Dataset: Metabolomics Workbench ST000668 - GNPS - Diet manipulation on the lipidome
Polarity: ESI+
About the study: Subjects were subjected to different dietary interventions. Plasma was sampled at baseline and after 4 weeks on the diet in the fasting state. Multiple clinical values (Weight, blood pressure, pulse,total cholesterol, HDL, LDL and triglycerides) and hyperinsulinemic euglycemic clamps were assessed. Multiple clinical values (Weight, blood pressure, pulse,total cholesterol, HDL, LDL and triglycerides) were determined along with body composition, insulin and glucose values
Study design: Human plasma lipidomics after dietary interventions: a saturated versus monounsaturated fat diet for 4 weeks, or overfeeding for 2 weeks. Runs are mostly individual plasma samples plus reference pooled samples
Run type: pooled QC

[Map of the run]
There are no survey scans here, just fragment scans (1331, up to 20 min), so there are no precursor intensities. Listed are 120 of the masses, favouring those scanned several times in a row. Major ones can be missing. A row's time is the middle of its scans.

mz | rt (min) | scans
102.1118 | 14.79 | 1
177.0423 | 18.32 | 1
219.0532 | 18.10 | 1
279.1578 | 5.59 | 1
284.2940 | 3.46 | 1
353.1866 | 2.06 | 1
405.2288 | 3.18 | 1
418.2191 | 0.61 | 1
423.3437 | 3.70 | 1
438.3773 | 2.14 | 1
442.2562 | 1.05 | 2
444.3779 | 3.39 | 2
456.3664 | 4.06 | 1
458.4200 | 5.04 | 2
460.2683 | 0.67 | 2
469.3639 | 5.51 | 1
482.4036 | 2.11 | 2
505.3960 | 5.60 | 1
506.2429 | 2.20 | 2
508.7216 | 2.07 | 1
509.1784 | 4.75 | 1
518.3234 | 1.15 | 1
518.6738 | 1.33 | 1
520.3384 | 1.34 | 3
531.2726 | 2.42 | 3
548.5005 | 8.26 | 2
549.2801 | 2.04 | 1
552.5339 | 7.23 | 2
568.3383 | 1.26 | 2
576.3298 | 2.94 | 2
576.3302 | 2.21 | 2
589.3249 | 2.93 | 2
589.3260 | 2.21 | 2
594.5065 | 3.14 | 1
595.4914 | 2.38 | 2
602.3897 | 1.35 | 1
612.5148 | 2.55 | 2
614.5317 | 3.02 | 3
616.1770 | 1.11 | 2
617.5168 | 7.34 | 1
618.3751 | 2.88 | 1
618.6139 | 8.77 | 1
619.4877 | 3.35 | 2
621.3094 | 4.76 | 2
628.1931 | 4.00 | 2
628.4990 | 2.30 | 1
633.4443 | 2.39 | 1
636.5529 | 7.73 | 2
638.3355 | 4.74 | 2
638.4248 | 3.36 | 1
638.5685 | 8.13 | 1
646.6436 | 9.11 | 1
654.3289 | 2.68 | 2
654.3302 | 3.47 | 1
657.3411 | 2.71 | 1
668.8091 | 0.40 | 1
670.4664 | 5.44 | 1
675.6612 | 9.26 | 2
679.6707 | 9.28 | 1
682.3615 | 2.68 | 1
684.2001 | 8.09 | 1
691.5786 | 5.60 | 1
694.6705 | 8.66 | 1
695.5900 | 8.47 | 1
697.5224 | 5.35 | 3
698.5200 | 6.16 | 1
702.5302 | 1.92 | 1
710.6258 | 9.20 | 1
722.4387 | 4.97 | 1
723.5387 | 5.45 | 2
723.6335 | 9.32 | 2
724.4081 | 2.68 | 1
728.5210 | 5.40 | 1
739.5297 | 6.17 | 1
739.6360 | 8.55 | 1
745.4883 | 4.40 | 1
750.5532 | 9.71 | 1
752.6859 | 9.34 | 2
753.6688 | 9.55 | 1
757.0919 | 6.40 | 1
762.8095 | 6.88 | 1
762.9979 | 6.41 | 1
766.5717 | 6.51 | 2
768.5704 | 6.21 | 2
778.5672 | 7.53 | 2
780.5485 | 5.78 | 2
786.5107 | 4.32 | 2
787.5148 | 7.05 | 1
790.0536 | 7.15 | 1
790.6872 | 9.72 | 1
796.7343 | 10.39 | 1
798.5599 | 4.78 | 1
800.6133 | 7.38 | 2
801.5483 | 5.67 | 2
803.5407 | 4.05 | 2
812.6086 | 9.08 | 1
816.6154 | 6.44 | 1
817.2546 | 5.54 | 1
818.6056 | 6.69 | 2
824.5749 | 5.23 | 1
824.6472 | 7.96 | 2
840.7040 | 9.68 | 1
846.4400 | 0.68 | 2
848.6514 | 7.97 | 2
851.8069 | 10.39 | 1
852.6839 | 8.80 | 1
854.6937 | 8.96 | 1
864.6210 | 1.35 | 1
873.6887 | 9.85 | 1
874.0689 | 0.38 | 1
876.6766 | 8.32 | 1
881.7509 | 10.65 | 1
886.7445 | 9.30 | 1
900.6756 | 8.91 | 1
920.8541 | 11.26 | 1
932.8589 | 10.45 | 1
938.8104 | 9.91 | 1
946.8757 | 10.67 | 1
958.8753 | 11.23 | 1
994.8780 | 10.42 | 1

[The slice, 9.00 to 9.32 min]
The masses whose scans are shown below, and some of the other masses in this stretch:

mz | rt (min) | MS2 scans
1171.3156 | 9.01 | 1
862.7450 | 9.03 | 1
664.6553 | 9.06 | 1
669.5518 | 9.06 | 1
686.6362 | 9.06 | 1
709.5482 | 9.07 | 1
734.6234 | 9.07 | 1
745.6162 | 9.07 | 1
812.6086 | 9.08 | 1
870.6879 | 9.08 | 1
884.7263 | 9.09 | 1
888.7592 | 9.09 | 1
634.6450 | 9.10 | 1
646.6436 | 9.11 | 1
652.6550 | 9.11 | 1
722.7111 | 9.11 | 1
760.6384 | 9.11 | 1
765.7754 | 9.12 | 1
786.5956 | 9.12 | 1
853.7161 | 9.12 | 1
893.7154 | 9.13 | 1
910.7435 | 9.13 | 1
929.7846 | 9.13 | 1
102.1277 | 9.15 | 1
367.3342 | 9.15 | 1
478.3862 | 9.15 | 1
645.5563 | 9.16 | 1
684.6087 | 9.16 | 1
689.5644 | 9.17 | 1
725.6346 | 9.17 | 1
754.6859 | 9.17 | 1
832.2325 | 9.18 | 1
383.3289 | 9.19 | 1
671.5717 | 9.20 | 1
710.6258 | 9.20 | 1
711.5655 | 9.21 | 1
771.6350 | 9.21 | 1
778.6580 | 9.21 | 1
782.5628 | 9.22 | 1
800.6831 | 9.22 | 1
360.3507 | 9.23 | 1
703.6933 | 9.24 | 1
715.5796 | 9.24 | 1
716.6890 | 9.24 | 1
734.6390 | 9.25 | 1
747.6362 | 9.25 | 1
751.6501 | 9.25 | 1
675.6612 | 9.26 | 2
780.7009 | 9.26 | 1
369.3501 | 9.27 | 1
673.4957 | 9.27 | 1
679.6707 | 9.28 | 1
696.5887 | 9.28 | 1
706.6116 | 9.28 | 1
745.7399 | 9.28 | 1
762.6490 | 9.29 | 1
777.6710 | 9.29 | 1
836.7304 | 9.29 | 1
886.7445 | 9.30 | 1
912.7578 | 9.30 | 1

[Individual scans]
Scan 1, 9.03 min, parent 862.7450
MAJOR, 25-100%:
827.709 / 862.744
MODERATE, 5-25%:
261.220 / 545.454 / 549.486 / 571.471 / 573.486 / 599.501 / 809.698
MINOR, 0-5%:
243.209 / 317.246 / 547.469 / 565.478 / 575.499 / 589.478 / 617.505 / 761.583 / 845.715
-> Ion C53H100NO7+, likely [M+NH4]+ of C53H96O7; structure open. Estimated probability 0.94.
Annotated peaks: 261.220 C18H29O+ | 545.454 C35H61O4+ | 549.486 C35H65O4+ | 573.486 C37H65O4+ | 809.698 C53H93O5+ loss of 2 H2O + NH3 | 827.709 C53H95O6+ loss of H2O + NH3 | 862.744 C53H100NO7+ (precursor)

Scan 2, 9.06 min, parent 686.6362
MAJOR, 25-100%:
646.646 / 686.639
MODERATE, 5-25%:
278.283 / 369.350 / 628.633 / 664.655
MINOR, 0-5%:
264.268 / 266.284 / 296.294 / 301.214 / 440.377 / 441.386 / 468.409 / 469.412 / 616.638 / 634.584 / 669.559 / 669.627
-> Probably Cer 43:1;O2, C43H85NO3, as [M+Na]+. This ion alone may not settle the call. Estimated probability 0.82.
Annotated peaks: 296.294 C19H38NO+ | 628.633 C41H83NNaO+ loss of C2H2O2 | 686.639 C43H85NNaO3+ (precursor)

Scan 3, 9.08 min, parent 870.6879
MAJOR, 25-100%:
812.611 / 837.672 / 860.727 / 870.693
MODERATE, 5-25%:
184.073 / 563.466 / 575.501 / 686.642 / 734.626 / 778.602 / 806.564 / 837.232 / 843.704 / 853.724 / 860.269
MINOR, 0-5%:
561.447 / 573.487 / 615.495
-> Best ion formula, uncertain: C50H97NO8P+. This scan alone may not settle the call.

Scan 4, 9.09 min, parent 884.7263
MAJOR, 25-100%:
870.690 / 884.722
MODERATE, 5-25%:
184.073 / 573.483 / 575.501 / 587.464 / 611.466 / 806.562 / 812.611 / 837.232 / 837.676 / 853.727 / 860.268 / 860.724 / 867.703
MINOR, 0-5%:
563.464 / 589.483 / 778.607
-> Best ion formula, uncertain: C55H98NO7+. This scan alone may not settle the call. Some main peaks are unassigned, so the spectrum may be mixed.

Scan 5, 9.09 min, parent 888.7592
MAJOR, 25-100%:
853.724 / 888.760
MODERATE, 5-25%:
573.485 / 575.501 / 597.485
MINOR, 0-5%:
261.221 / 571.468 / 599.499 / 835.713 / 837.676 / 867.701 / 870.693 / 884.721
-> Ion C55H102NO7+, likely [M+NH4]+ of C55H98O7; structure open. Estimated probability 0.98.
Annotated peaks: 573.485 C37H65O4+ | 575.501 C37H67O4+ | 853.724 C55H97O6+ loss of H2O + NH3 | 888.760 C55H102NO7+ (precursor)

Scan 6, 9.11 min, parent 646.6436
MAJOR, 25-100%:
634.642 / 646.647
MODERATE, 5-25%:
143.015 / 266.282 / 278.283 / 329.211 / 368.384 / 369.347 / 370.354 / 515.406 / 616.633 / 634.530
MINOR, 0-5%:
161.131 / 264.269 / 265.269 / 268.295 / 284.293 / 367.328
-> Appears at about the same time as scan 2, and the two masses fit one molecule, C43H85NO3, as [M+Na]+ there and [M+H-H2O]+ here. The ion is then C43H84NO2+.

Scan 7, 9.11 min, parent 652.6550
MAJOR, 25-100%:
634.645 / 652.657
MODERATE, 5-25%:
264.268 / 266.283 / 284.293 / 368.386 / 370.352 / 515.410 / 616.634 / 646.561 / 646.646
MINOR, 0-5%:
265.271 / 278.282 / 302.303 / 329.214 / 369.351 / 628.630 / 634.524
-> The ion is C42H86NO3+. Estimated probability 1.00.
Annotated peaks: 264.268 C18H34N+ | 266.283 C18H36N+ | 278.282 C19H36N+ | 284.293 C18H38NO+ | 368.386 C24H50NO+ | 616.634 C42H82NO+ loss of 2 H2O | 634.645 C42H84NO2+ loss of H2O | 652.657 C42H86NO3+ (precursor)

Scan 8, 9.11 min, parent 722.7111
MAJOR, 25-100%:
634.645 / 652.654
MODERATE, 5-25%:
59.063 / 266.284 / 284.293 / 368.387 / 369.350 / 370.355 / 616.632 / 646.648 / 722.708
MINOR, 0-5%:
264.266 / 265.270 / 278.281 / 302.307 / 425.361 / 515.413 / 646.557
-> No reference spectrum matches. Candidate ion formulas, none certain: C50H92NO+, score 0.36.

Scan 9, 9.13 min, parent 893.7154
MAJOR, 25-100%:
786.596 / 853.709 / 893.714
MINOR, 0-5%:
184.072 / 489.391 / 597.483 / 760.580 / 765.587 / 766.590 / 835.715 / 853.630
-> Elutes with scan 5, and together they fit one molecule, C55H98O7, as [M+NH4]+ there and [M+Na]+ here. That would make the ion C55H98NaO7+.

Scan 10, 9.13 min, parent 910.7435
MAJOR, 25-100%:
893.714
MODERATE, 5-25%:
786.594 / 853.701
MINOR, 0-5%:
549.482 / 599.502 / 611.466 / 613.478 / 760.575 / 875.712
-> The ion is C57H100NO7+. This scan alone may not settle the call.

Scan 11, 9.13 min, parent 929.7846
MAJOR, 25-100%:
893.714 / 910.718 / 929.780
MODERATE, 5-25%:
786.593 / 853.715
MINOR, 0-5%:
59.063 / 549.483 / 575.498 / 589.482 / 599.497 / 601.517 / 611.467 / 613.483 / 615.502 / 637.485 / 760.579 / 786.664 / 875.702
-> Best ion formula, uncertain: C57H105N2O7+. This ion alone may not settle the call. Some main peaks are unassigned, so the spectrum may be mixed.

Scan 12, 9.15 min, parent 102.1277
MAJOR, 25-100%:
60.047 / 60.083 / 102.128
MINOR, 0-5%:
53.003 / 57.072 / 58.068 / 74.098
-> Best ion formula, uncertain: C6H16N+.

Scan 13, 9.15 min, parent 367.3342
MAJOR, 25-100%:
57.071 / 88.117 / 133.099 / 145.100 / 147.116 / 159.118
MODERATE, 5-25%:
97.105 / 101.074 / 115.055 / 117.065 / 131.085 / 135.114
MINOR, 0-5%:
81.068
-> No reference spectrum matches. Candidate ion formulas, none certain: C27H43+, score 0.77. Assuming C27H43+: assigned ions: 147.116 C11H15+, 145.100 C11H13+, 131.085 C10H11+, 115.055 C9H7+, 57.071 C4H9+.

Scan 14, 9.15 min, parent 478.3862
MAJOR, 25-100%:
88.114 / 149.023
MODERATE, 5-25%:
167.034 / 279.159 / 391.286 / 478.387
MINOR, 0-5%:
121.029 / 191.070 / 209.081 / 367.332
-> Best ion formula, uncertain: C29H52NO4+. Possibly formed in the source. Estimated probability 0.83.
Annotated peaks: 149.023 C8H5O3+ | 167.034 C8H7O4+ | 279.159 C16H23O4+ | 391.286 C24H39O4+ loss of C5H13N | 478.387 C29H52NO4+ (precursor)

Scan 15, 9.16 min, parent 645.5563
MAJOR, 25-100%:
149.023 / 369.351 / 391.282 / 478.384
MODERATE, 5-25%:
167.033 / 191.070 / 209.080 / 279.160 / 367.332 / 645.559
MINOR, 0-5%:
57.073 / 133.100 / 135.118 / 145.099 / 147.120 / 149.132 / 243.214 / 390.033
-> The ion is C45H73O2+. Some main peaks are unassigned, so the spectrum may be mixed.

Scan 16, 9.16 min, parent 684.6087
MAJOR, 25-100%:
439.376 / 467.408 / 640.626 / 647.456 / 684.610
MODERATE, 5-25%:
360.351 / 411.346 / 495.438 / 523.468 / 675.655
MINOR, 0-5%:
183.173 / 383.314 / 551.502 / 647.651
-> The ion is C41H82NO6+. Estimated probability 0.95. Likely class: Glycerolipids.
Annotated peaks: 411.346 C25H47O4+ | 439.376 C27H51O4+ | 467.408 C29H55O4+ | 495.438 C31H59O4+ | 523.468 C33H63O4+ | 640.626 C40H82NO4+ loss of CO2 | 684.610 C41H82NO6+ (precursor)

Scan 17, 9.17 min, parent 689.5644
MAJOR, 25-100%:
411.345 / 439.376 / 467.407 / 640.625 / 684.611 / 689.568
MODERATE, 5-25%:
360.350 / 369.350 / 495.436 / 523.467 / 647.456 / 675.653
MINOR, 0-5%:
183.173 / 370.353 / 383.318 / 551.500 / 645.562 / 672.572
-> Best ion formula, uncertain: C41H78NaO6+.

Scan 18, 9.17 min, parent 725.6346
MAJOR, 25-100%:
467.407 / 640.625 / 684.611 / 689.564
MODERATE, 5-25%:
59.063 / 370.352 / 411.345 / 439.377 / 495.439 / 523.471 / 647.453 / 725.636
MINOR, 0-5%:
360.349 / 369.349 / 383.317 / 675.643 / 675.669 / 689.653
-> Best ion formula, uncertain: C43H85N2O6+. This ion alone may not settle the call. Estimated probability 0.86.
Annotated peaks: 411.345 C25H47O4+ | 439.377 C27H51O4+ | 467.407 C29H55O4+ | 495.439 C31H59O4+ | 523.471 C33H63O4+ | 640.625 C40H82NO4+ loss of C3H3NO2 | 684.611 C41H82NO6+ loss of C2H3N | 725.636 C43H85N2O6+ (precursor)

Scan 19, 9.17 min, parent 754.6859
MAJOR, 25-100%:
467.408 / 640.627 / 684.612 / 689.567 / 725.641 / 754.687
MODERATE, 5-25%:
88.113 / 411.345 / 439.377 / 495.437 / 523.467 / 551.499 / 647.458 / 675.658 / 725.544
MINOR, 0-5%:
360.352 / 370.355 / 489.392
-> Best ion formula, uncertain: C46H92NO6+. Estimated probability 0.88.
Annotated peaks: 411.345 C25H47O4+ | 439.377 C27H51O4+ | 467.408 C29H55O4+ | 495.437 C31H59O4+ | 551.499 C35H67O4+ | 640.627 C40H82NO4+ | 684.612 C41H82NO6+ loss of C5H10 | 754.687 C46H92NO6+ (precursor)

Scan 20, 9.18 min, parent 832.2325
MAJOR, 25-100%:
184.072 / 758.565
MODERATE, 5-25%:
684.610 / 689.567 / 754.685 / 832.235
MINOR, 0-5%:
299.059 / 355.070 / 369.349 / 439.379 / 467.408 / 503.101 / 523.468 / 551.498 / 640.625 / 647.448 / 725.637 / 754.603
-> Reads as siloxane background ion. This scan alone may not settle the call. Estimated probability 0.90.

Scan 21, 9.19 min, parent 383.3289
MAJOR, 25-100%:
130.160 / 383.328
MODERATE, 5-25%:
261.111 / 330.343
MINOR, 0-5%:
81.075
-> The ion is C27H43O+. This scan alone may not settle the call.

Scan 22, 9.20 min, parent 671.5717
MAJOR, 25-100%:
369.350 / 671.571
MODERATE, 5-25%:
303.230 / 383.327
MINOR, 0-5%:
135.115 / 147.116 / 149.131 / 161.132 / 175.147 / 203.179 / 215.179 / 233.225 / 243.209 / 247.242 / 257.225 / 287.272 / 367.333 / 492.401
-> Probably CE 20:5, C47H74O2, as [M+H]+. Estimated probability 0.75.
Annotated peaks: 147.116 C11H15+ | 161.132 C12H17+ | 303.230 C20H31O2+ | 367.333 C27H43+ | 369.350 C27H45+ | 671.571 C47H75O2+ (precursor)

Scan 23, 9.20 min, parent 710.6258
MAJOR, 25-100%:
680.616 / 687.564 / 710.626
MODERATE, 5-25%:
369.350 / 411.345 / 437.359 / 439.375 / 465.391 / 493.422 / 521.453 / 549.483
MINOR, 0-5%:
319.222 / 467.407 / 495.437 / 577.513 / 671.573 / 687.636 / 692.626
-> The ion is C43H84NO6+. Estimated probability 0.98.
Annotated peaks: 369.350 C27H45+ | 411.345 C25H47O4+ | 437.359 C27H49O4+ | 439.375 C27H51O4+ | 465.391 C29H53O4+ | 467.407 C29H55O4+ | 493.422 C31H57O4+ | 521.453 C33H61O4+ | 680.616 C42H82NO5+ loss of CH2O | 710.626 C43H84NO6+ (precursor)

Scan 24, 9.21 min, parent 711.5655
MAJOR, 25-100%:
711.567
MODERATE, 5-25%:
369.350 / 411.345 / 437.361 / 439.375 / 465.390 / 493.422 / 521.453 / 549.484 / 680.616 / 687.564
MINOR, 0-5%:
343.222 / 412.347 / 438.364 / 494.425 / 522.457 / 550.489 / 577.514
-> Best ion formula, uncertain: C47H76NaO3+. This scan alone may not settle the call.

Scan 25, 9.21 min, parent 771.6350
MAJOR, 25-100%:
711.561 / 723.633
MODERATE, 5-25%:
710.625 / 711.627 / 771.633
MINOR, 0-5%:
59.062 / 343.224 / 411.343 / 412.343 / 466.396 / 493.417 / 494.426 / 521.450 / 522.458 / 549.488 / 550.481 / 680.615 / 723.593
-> Best ion formula, uncertain: C44H88N2O6P+. This scan alone may not settle the call.

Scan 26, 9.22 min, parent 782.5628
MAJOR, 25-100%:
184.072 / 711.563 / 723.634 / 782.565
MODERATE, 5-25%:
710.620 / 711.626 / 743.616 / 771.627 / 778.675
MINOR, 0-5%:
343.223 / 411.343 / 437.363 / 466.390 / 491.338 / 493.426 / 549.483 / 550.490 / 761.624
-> Best ion formula, uncertain: C44H81NO8P+. This scan alone may not settle the call.

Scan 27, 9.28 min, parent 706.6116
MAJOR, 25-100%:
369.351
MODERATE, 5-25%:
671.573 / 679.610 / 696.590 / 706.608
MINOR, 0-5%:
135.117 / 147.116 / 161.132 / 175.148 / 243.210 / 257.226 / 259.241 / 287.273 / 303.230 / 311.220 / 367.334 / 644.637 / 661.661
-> [M+NH4]+ of CE 20:4;O, C47H76O3. Estimated probability 0.91.
Annotated peaks: 369.351 C27H45+ | 671.573 C47H75O2+ loss of H2O + NH3 | 706.608 C47H80NO3+ (precursor)

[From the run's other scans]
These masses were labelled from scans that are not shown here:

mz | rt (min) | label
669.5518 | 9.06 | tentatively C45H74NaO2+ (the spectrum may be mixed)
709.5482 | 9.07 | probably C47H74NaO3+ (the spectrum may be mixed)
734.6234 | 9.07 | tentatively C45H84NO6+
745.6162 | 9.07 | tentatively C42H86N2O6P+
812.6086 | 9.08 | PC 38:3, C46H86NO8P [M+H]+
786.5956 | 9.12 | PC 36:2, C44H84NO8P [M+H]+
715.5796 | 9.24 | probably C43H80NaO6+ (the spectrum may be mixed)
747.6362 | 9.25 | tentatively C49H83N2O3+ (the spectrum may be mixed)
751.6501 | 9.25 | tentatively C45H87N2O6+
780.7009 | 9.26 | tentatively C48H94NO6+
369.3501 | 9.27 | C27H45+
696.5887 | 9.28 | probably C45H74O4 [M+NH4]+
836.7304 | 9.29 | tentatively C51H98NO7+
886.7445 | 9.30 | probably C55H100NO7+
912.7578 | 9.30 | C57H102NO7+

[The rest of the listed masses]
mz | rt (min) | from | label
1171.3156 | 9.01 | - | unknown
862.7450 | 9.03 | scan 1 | probably C53H96O7 [M+NH4]+
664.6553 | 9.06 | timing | probably [M+H]+ of the molecule that gives 686.6362 (likely Cer 43:1;O2)
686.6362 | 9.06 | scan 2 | likely Cer 43:1;O2, C43H85NO3 [M+Na]+
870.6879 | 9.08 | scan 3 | tentatively C50H97NO8P+
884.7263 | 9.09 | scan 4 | tentatively C55H98NO7+ (the spectrum may be mixed)
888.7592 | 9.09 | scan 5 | probably C55H98O7 [M+NH4]+
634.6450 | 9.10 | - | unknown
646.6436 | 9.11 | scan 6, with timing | probably [M+H-H2O]+ of the molecule that gives 686.6362 (likely Cer 43:1;O2)
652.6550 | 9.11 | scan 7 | C42H86NO3+
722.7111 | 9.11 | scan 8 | unknown
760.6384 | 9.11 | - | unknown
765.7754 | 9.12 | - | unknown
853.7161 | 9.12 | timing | probably [M+H-H2O]+ of the molecule that gives 888.7592 (C55H98O7)
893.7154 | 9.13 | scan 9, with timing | probably [M+Na]+ of the molecule that gives 888.7592 (C55H98O7)
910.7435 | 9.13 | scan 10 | probably C57H100NO7+
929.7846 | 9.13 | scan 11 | tentatively C57H105N2O7+ (the spectrum may be mixed)
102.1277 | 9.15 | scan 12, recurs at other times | tentatively C6H16N+ (perhaps background, or a peak's tail)
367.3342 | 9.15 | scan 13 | unknown
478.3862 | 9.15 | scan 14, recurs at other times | tentatively C29H52NO4+ (perhaps background, or a peak's tail)
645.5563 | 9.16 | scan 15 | probably C45H73O2+ (the spectrum may be mixed)
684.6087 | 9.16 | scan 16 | C41H82NO6+
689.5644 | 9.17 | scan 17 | tentatively C41H78NaO6+
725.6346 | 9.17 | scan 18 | tentatively C43H85N2O6+
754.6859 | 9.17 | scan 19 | tentatively C46H92NO6+
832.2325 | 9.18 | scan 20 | probably a siloxane background ion
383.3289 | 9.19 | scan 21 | probably C27H43O+
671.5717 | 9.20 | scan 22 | likely CE 20:5, C47H74O2 [M+H]+
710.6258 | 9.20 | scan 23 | C43H84NO6+
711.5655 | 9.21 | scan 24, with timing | probably [M+Na]+ of the molecule that gives 706.6116 (CE 20:4;O)
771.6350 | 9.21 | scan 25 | tentatively C44H88N2O6P+
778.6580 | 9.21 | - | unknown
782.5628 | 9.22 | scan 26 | tentatively C44H81NO8P+
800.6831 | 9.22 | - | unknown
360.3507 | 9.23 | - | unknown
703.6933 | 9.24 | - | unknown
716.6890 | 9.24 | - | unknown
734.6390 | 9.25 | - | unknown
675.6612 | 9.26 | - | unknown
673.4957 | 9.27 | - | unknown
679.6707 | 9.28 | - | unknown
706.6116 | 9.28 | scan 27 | CE 20:4;O, C47H76O3 [M+NH4]+
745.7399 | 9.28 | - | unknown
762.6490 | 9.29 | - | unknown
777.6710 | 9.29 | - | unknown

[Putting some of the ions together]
- At 9.06 min, 3 masses probably come from one molecule, likely Cer 43:1;O2 (C43H85NO3): 686.6362 [M+Na]+, 664.6553 [M+H]+ and 646.6436 [M+H-H2O]+.
- At 9.09 min, 3 masses probably come from one molecule, C55H98O7: 888.7592 [M+NH4]+, 893.7154 [M+Na]+ and 853.7161 [M+H-H2O]+.
- At 9.28 min, 2 masses probably come from one molecule, CE 20:4;O (C47H76O3): 706.6116 [M+NH4]+ and 711.5655 [M+Na]+.